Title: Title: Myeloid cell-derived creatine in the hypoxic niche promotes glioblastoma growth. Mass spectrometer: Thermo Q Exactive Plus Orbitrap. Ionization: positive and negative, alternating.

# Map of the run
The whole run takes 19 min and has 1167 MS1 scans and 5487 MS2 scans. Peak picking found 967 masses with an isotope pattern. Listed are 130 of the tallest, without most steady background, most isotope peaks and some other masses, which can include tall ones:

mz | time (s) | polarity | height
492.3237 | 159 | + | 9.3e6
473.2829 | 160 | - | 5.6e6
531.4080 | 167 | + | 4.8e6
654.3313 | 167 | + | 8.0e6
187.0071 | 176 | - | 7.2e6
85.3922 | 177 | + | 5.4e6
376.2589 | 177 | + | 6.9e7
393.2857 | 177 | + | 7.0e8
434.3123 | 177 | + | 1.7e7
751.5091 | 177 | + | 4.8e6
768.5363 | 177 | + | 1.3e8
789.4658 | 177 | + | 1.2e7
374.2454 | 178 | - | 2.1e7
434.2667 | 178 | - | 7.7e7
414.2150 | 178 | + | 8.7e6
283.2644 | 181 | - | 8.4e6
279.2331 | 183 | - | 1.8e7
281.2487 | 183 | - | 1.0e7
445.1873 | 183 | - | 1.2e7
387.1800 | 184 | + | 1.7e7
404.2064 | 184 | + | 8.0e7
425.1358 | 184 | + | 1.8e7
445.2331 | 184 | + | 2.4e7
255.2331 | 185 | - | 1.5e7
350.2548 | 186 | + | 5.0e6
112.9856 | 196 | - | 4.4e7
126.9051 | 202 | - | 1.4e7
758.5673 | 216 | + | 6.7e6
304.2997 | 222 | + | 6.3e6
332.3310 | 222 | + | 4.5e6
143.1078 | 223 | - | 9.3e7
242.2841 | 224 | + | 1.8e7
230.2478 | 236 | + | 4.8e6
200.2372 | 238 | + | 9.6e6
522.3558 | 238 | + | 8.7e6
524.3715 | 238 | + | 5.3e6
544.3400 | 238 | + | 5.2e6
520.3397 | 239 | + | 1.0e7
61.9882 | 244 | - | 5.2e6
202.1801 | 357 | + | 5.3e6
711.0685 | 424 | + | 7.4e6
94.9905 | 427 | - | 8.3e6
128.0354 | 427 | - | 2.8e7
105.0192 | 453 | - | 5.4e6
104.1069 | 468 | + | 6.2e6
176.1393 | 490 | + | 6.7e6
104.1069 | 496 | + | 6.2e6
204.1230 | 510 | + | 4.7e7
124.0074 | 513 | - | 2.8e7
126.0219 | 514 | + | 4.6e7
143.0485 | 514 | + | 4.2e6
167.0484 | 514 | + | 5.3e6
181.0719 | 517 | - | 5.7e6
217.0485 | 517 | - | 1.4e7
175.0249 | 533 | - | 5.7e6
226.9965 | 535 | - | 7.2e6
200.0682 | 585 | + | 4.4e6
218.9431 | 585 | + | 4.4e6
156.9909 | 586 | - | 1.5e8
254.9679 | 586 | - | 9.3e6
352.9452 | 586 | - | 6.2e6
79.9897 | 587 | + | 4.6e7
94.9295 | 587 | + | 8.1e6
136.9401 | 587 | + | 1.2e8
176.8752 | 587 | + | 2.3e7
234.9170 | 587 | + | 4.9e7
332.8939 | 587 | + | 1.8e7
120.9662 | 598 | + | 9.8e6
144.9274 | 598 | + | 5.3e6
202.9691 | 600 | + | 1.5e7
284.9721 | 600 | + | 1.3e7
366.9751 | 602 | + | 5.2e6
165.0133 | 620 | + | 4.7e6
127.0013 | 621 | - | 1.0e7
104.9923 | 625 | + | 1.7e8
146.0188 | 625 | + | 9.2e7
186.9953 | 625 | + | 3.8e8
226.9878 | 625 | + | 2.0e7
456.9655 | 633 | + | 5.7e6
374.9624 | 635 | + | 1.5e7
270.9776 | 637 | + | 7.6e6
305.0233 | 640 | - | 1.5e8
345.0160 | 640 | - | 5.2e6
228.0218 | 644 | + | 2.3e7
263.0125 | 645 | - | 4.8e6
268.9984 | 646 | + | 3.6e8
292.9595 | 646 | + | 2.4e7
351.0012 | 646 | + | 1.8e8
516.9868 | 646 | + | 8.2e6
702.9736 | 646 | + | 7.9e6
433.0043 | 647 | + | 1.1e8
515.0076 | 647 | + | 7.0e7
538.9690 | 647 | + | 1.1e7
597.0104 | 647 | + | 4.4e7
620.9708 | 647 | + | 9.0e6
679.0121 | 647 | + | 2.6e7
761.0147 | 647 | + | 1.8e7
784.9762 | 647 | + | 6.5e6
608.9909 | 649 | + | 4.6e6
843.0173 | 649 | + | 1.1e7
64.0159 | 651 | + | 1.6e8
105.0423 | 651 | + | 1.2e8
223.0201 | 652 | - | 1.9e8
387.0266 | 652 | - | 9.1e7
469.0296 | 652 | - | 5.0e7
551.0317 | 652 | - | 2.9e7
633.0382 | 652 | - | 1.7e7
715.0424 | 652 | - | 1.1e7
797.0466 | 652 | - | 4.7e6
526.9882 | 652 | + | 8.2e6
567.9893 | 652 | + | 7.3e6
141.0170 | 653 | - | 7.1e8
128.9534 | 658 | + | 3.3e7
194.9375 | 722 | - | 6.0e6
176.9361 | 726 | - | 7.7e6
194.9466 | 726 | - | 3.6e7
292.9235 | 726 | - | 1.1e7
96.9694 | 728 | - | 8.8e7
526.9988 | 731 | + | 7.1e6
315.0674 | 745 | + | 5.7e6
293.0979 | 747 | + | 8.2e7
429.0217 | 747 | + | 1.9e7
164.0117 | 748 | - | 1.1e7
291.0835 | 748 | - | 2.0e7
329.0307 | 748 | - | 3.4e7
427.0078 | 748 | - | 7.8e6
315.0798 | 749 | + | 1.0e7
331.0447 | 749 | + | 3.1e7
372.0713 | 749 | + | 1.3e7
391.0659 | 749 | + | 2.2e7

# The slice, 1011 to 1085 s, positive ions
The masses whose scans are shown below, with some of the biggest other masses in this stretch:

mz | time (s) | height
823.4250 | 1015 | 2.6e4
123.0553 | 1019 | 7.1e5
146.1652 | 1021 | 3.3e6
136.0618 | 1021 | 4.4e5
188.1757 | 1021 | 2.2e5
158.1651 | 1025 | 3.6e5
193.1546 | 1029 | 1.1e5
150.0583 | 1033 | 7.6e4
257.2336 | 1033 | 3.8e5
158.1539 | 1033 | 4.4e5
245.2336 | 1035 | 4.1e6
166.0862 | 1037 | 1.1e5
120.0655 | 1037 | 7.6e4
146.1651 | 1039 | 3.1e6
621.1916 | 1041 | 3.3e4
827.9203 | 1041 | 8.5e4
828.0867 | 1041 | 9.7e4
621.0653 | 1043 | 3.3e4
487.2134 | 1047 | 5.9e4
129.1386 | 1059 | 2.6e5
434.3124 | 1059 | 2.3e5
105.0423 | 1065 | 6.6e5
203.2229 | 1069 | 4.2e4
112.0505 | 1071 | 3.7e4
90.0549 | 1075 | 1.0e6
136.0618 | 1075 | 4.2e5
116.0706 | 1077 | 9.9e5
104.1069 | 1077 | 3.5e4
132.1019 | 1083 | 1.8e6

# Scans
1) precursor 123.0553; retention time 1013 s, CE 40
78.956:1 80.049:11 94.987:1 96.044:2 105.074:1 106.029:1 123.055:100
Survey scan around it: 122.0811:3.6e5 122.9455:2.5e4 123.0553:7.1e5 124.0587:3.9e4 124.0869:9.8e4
[M+H]+ of C6H6N2O, probably Nicotinamide, NC(=O)c1cccnc1. Likely class: Pyridines and derivatives.
Peak formulas, by exact mass: 123.055 precursor; 106.029 C6H4NO+ (NH3 lost); 96.044 C5H6NO+ (HCN lost); 80.049 C5H6N+ (HNCO lost)
Candidates for C6H6N2O [M+H]+, with the chance of each: Nicotinamide, NC(=O)c1cccnc1 (0.86); other (0.14)

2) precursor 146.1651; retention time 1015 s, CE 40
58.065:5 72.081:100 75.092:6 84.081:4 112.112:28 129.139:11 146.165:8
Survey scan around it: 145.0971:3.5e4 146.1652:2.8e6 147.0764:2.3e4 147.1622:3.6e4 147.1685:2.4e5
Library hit: spermidine; C7H19N3; [M+H]+; NCCCCNCCCN. Belongs to Organic nitrogen compounds > Organonitrogen compounds.
Peak formulas, by exact mass: 146.165 precursor; 129.139 C7H17N2+ (NH3 lost); 75.092 C3H11N2+ (C4H9N lost); 72.081 C4H10N+ (piece *CCCCN); 58.065 C3H8N+ (C4H12N2 lost)

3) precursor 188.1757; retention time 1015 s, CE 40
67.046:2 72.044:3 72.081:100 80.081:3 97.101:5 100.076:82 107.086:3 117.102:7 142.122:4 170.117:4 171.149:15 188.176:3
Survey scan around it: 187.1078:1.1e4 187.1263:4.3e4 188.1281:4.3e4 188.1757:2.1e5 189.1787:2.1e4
Likely N8-Acetylspermidine, CC(=O)NCCCCNCCCN or a close isomer (C9H21N3O, [M+H]+). Likely class: Carboximidic acids and derivatives.
Peak formulas, by exact mass: 188.176 precursor; 171.149 C9H19N2O+ (NH3 lost); 142.122 C8H16NO+ (CH6N2 lost); 117.102 C5H13N2O+ (C4H9N lost); 100.076 C5H10NO+ (C4H12N2 lost); 97.101 C7H13+ (C2H9N3O lost); 72.081 C4H10N+

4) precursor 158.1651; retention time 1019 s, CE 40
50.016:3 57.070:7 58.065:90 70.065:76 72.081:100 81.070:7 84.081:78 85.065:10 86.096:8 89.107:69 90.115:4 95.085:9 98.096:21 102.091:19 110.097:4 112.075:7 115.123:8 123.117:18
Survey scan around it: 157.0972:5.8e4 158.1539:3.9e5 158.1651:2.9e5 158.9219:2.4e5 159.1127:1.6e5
C8H20N3+; most likely C8H19N3 as [M+H]+. No structure assigned. Likely class: Organonitrogen compounds.
Peak formulas, by exact mass: 115.123 C6H15N2+ (C2H5N lost); 98.096 C6H12N+ (C2H8N2 lost); 89.107 C4H13N2+ (C4H7N lost); 86.096 C5H12N+ (C3H8N2 lost); 84.081 C5H10N+ (C3H10N2 lost); 81.070 C6H9+; 72.081 C4H10N+ (C4H10N2 lost); 70.065 C4H8N+ (C4H12N2 lost); 58.065 C3H8N+; 57.070 C4H9+
Candidates for C8H19N3 [M+H]+, with the chance of each: NCC=CCNCCCCN (in silico) (0.15); CNCCCNCC=CCN (in silico) (0.03); other (0.82)

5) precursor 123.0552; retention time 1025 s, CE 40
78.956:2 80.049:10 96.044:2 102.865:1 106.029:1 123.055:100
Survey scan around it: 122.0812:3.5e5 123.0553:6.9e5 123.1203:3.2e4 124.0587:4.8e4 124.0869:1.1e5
C6H7N2O+; most likely C6H6N2O as [M+H]+. No structure assigned.
Peak formulas, by exact mass: 123.055 precursor; 106.029 C6H4NO+ (NH3 lost); 96.044 C5H6NO+ (HCN lost); 80.049 C5H6N+ (HNCO lost)
Candidates for C6H6N2O [M+H]+, with the chance of each: Nicotinamide, NC(=O)c1cccnc1 (0.48); Isonicotinamide, NC(=O)c1ccncc1 (0.10); other (0.42)

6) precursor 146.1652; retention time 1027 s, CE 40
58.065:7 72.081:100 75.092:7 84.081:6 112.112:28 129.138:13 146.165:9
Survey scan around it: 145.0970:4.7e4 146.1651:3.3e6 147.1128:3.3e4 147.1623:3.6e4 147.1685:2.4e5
[M+H]+ of spermidine (C7H19N3); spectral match. NCCCCNCCCN. (Organonitrogen compounds).
Peak formulas, by exact mass: 146.165 precursor; 129.138 C7H17N2+ (NH3 lost); 75.092 C3H11N2+ (C4H9N lost); 72.081 C4H10N+ (piece *CCCCN); 58.065 C3H8N+ (C4H12N2 lost)

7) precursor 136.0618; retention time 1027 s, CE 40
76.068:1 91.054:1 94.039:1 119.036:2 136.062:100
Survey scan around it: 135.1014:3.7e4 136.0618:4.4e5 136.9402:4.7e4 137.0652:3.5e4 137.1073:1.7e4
The ion is C5H6N5+.
Peak formulas, by exact mass: 136.062 precursor; 119.036 C5H3N4+ (NH3 lost); 94.039 C4H4N3+ (CH2N2 lost)

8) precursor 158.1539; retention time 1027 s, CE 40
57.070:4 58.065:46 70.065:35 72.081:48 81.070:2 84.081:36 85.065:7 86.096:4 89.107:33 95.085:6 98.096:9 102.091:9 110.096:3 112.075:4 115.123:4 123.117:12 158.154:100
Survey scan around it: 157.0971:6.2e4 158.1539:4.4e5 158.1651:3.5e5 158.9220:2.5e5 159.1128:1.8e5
C9H20NO+; most likely C9H19NO as [M+H]+. No structure assigned.
Peak formulas, by exact mass: 158.154 precursor; 123.117 C9H15+ (H2O + NH3 lost); 110.096 C7H12N+; 102.091 C5H12NO+ (C4H8 lost); 98.096 C6H12N+ (C3H8O lost); 95.085 C7H11+; 86.096 C5H12N+ (C4H8O lost); 85.065 C5H9O+ (C4H11N lost); 84.081 C5H10N+ (C4H10O lost); 72.081 C4H10N+ (C5H10O lost); 70.065 C4H8N+ (C5H12O lost); 58.065 C3H8N+; 57.070 C4H9+
Candidates for C9H19NO [M+H]+, with the chance of each: 2,2,6,6-Tetramethyl-4-piperidinol, CC1(C)CC(O)CC(C)(C)N1 (0.44); other (0.56)

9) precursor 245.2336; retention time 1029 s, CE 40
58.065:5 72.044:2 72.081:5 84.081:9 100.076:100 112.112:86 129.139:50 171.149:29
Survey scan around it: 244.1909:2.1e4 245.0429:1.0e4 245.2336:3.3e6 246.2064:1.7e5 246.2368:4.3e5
C12H28N4O, seen as [M+H]+. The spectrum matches N1-acetylspermine, CC(=O)NCCCNCCCCNCCCN (MSI level 2). Compound class: Organic acids and derivatives / Carboxylic acids and derivatives.
Peak formulas, by exact mass: 171.149 C9H19N2O+ (piece *CCCCNCCCNC(C)=O); 129.139 C7H17N2+ (piece *CCCCNCCCN); 112.112 C7H14N+; 100.076 C5H10NO+ (piece *CCCNC(C)=O); 84.081 C5H10N+; 72.081 C4H10N+; 72.044 C3H6NO+; 58.065 C3H8N+

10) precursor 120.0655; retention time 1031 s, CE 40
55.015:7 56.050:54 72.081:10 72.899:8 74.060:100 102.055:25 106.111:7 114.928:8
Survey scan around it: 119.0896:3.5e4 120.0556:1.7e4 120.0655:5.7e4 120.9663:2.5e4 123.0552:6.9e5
C4H10NO3+; most likely C4H9NO3 as [M+H]+. No structure assigned. Likely class: Carboxylic acids and derivatives.
Peak formulas, by exact mass: 102.055 C4H8NO2+ (H2O lost); 74.060 C3H8NO+ (CH2O2 lost); 56.050 C3H6N+ (CH2O2 + H2O lost)
Candidates for C4H9NO3 [M+H]+, with the chance of each: threonine, CC(O)C(N)C(=O)O (0.16); other (0.84)

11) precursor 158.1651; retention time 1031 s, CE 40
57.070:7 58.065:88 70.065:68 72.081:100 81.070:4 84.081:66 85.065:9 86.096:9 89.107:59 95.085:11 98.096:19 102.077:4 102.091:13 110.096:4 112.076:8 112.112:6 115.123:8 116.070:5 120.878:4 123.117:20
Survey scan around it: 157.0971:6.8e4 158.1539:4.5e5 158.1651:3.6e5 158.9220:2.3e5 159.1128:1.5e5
C8H20N3+; most likely C8H19N3 as [M+H]+. No structure assigned. Likely class: Organonitrogen compounds.
Peak formulas, by exact mass: 115.123 C6H15N2+ (C2H5N lost); 112.112 C7H14N+ (CH6N2 lost); 98.096 C6H12N+ (C2H8N2 lost); 89.107 C4H13N2+ (C4H7N lost); 86.096 C5H12N+ (C3H8N2 lost); 84.081 C5H10N+ (C3H10N2 lost); 81.070 C6H9+; 72.081 C4H10N+ (C4H10N2 lost); 70.065 C4H8N+ (C4H12N2 lost); 58.065 C3H8N+; 57.070 C4H9+
Candidates for C8H19N3 [M+H]+, with the chance of each: NCC=CCNCCCCN (in silico) (0.15); CNCCCNCC=CCN (in silico) (0.03); other (0.82)

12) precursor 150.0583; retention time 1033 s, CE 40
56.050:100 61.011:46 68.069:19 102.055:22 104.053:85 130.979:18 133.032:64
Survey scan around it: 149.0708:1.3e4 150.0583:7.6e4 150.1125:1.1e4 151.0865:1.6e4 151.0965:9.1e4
Methionine, C5H11NO2S, [M+H]+, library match (level 2). SMILES CSCCC(N)C(=O)O Regioisomers cannot be ruled out by MS2. (Carboxylic acids and derivatives).
Peak formulas, by exact mass: 133.032 C5H9O2S+ (NH3 lost); 104.053 C4H10NS+ (CH2O2 lost); 102.055 C4H8NO2+ (CH4S lost); 61.011 C2H5S+ (C3H7NO2 lost); 56.050 C3H6N+ (C2H6O2S lost)

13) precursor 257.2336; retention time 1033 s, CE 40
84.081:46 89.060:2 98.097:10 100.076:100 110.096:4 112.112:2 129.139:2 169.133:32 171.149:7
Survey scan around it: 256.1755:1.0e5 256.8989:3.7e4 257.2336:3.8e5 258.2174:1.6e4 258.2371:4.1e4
C13H29N4O+; most likely C13H28N4O as [M+H]+. No structure assigned.
Peak formulas, by exact mass: 171.149 C9H19N2O+ (C4H10N2 lost); 169.133 C9H17N2O+ (C4H12N2 lost); 100.076 C5H10NO+; 98.097 C6H12N+; 84.081 C5H10N+

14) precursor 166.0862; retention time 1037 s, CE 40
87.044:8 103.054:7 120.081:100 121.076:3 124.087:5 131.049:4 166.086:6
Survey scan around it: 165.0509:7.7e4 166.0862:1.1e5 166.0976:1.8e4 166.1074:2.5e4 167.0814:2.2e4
C9H11NO2, seen as [M+H]+; assigned to Phenylalanine, NC(Cc1ccccc1)C(=O)O. Likely class: Carboxylic acids and derivatives.
Peak formulas, by exact mass: 166.086 precursor; 131.049 C9H7O+ (H2O + NH3 lost); 120.081 C8H10N+ phenylalanine immonium; 103.054 C8H7+ (CH5NO2 lost); 87.044 C4H7O2+ (C5H5N lost)
Candidates for C9H11NO2 [M+H]+, with the chance of each: Phenylalanine, NC(Cc1ccccc1)C(=O)O (0.93); other (0.07)

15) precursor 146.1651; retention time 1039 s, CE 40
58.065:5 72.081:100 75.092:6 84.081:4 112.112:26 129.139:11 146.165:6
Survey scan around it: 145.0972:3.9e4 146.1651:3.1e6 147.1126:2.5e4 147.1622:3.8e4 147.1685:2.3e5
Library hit: spermidine; C7H19N3; [M+H]+; C(CCN)CNCCCN.
Peak formulas, by exact mass: 146.165 precursor; 129.139 C7H17N2+ (NH3 lost); 75.092 C3H11N2+ (C4H9N lost); 72.081 C4H10N+ (piece *CCCCN); 58.065 C3H8N+ (C4H12N2 lost)

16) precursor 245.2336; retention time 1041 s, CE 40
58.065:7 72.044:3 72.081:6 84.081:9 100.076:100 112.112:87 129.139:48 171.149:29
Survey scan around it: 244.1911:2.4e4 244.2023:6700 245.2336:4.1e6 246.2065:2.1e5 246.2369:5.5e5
N1-acetylspermine, C12H28N4O, [M+H]+, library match (level 2). SMILES CC(=O)NCCCNCCCCNCCCN.
Peak formulas, by exact mass: 171.149 C9H19N2O+ (piece *CCCCNCCCNC(C)=O); 129.139 C7H17N2+ (piece *CCCCNCCCN); 112.112 C7H14N+; 100.076 C5H10NO+ (piece *CCCNC(C)=O); 84.081 C5H10N+; 72.044 C3H6NO+; 58.065 C3H8N+

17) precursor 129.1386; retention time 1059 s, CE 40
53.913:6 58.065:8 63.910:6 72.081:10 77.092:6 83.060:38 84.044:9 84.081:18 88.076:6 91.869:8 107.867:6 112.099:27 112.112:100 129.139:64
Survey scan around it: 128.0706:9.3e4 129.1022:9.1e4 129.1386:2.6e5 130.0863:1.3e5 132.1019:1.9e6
C7H17N2+; most likely C7H16N2 as [M+H]+. No structure assigned.
Peak formulas, by exact mass: 129.139 precursor; 112.112 C7H14N+ (NH3 lost); 84.081 C5H10N+ (C2H7N lost); 72.081 C4H10N+ (C3H7N lost); 58.065 C3H8N+ (C4H9N lost)
Candidates for C7H16N2 [M+H]+, with the chance of each: 3-pyrrolidin-1-ylpropan-1-amine, NCCCN1CCCC1 (0.11); other (0.89)

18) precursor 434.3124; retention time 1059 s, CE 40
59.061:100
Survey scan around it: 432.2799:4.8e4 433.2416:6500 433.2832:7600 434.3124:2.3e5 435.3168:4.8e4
Tentative formulas, best first: C23H40N5O3+ 0.62. The first would be C23H39N5O3 as [M+H]+. Low-mass fragments fit 59.061 C2H7N2+.

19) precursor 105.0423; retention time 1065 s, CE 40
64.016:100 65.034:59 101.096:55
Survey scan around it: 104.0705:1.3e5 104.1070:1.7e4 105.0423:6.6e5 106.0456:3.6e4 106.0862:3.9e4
Ion formula probably C4H6N2Na+.

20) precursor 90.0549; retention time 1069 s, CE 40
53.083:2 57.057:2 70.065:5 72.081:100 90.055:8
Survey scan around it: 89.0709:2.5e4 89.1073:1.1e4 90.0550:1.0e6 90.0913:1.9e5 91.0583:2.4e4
Ion formula probably C3H8NO2+. Much of the strong signal is not assigned to this ion.

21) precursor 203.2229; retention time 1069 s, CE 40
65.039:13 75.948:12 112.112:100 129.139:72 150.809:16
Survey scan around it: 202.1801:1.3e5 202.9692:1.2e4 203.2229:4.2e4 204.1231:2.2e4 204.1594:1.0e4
The ion is C10H27N4+. Much of the strong signal is not assigned to this ion.

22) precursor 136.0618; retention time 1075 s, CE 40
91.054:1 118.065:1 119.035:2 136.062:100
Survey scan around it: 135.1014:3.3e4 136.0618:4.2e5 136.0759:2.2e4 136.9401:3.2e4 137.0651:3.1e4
The ion is C5H6N5+.

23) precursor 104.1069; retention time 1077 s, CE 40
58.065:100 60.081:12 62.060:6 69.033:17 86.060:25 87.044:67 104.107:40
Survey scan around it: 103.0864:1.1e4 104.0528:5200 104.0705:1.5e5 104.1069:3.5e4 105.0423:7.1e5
Likely Choline, C[N+](C)(C)CCO or a close isomer (C5H14NO, [M]+). Likely class: Organonitrogen compounds. The spectrum may be mixed.
Peak formulas, by exact mass: 104.107 precursor; 62.060 C2H8NO+ (C3H6 lost); 60.081 C3H10N+ (C2H4O lost); 58.065 C3H8N+ (C2H6O lost)
Candidates for C5H14NO [M]+, with the chance of each: Choline, C[N+](C)(C)CCO (0.48); other (0.52)

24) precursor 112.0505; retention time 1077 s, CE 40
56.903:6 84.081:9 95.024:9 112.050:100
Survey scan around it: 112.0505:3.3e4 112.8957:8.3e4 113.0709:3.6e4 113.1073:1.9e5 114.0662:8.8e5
C4H6N3O+; most likely C4H5N3O as [M+H]+. No structure assigned. The spectrum may be mixed.

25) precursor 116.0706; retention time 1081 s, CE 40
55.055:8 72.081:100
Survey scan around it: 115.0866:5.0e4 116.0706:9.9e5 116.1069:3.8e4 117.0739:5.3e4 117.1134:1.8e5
The ion is C5H10NO2+.
Peak formulas, by exact mass: 72.081 C4H10N+ (CO2 lost); 55.055 C4H7+ (CH3NO2 lost)

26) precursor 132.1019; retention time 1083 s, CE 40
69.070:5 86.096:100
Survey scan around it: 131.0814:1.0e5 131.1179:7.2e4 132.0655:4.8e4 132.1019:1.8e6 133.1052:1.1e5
[M+H]+ of C6H13NO2; a weak lead is Isoleucine, CCC(C)C(N)C(=O)O or something close to it.
Peak formulas, by exact mass: 86.096 C5H12N+ (CH2O2 lost); 69.070 C5H9+ (CH5NO2 lost)

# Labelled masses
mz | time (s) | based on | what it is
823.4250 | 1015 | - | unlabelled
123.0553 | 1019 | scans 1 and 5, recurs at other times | likely Nicotinamide, C6H6N2O [M+H]+ (perhaps background, or a peak's tail)
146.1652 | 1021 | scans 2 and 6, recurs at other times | putatively spermidine, C7H19N3 [M+H]+ (perhaps background, or a peak's tail)
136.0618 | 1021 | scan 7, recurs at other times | C5H6N5+ (perhaps background, or a peak's tail)
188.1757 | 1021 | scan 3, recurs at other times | likely N8-Acetylspermidine or an isomer, C9H21N3O [M+H]+ (perhaps background, or a peak's tail)
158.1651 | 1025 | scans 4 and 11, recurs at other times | probably C8H19N3 [M+H]+ (perhaps background, or a peak's tail)
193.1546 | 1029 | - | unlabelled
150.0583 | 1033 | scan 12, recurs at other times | putatively Methionine, C5H11NO2S [M+H]+ (perhaps background, or a peak's tail)
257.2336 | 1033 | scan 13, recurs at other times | probably C13H28N4O [M+H]+ (perhaps background, or a peak's tail)
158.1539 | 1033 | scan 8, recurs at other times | probably C9H19NO [M+H]+ (perhaps background, or a peak's tail)
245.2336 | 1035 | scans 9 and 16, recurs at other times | putatively N1-acetylspermine, C12H28N4O [M+H]+ (perhaps background, or a peak's tail)
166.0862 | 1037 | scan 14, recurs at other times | Phenylalanine, C9H11NO2 [M+H]+ (perhaps background, or a peak's tail)
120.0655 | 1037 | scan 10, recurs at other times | probably C4H9NO3 [M+H]+ (perhaps background, or a peak's tail)
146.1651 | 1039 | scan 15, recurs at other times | putatively spermidine, C7H19N3 [M+H]+ (perhaps background, or a peak's tail)
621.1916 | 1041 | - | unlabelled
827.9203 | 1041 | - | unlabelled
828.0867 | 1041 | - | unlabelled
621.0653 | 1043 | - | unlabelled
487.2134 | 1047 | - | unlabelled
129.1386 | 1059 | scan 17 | probably C7H16N2 [M+H]+
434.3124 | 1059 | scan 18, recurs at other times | unlabelled (perhaps background, or a peak's tail)
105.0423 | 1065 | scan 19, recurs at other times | tentatively C4H6N2Na+ (perhaps background, or a peak's tail)
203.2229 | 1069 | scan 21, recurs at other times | probably C10H27N4+ (the spectrum may be mixed) (perhaps background, or a peak's tail)
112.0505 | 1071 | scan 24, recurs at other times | probably C4H5N3O [M+H]+ (the spectrum may be mixed) (perhaps background, or a peak's tail)
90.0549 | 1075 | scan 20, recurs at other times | tentatively C3H8NO2+ (the spectrum may be mixed) (perhaps background, or a peak's tail)
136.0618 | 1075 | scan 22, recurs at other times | probably C5H6N5+ (perhaps background, or a peak's tail)
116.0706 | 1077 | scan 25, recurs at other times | C5H10NO2+ (perhaps background, or a peak's tail)
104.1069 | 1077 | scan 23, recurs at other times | likely Choline or an isomer, C5H14NO [M]+ (the spectrum may be mixed) (perhaps background, or a peak's tail)
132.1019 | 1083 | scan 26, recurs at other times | tentatively Isoleucine or an isomer, C6H13NO2 [M+H]+ (perhaps background, or a peak's tail)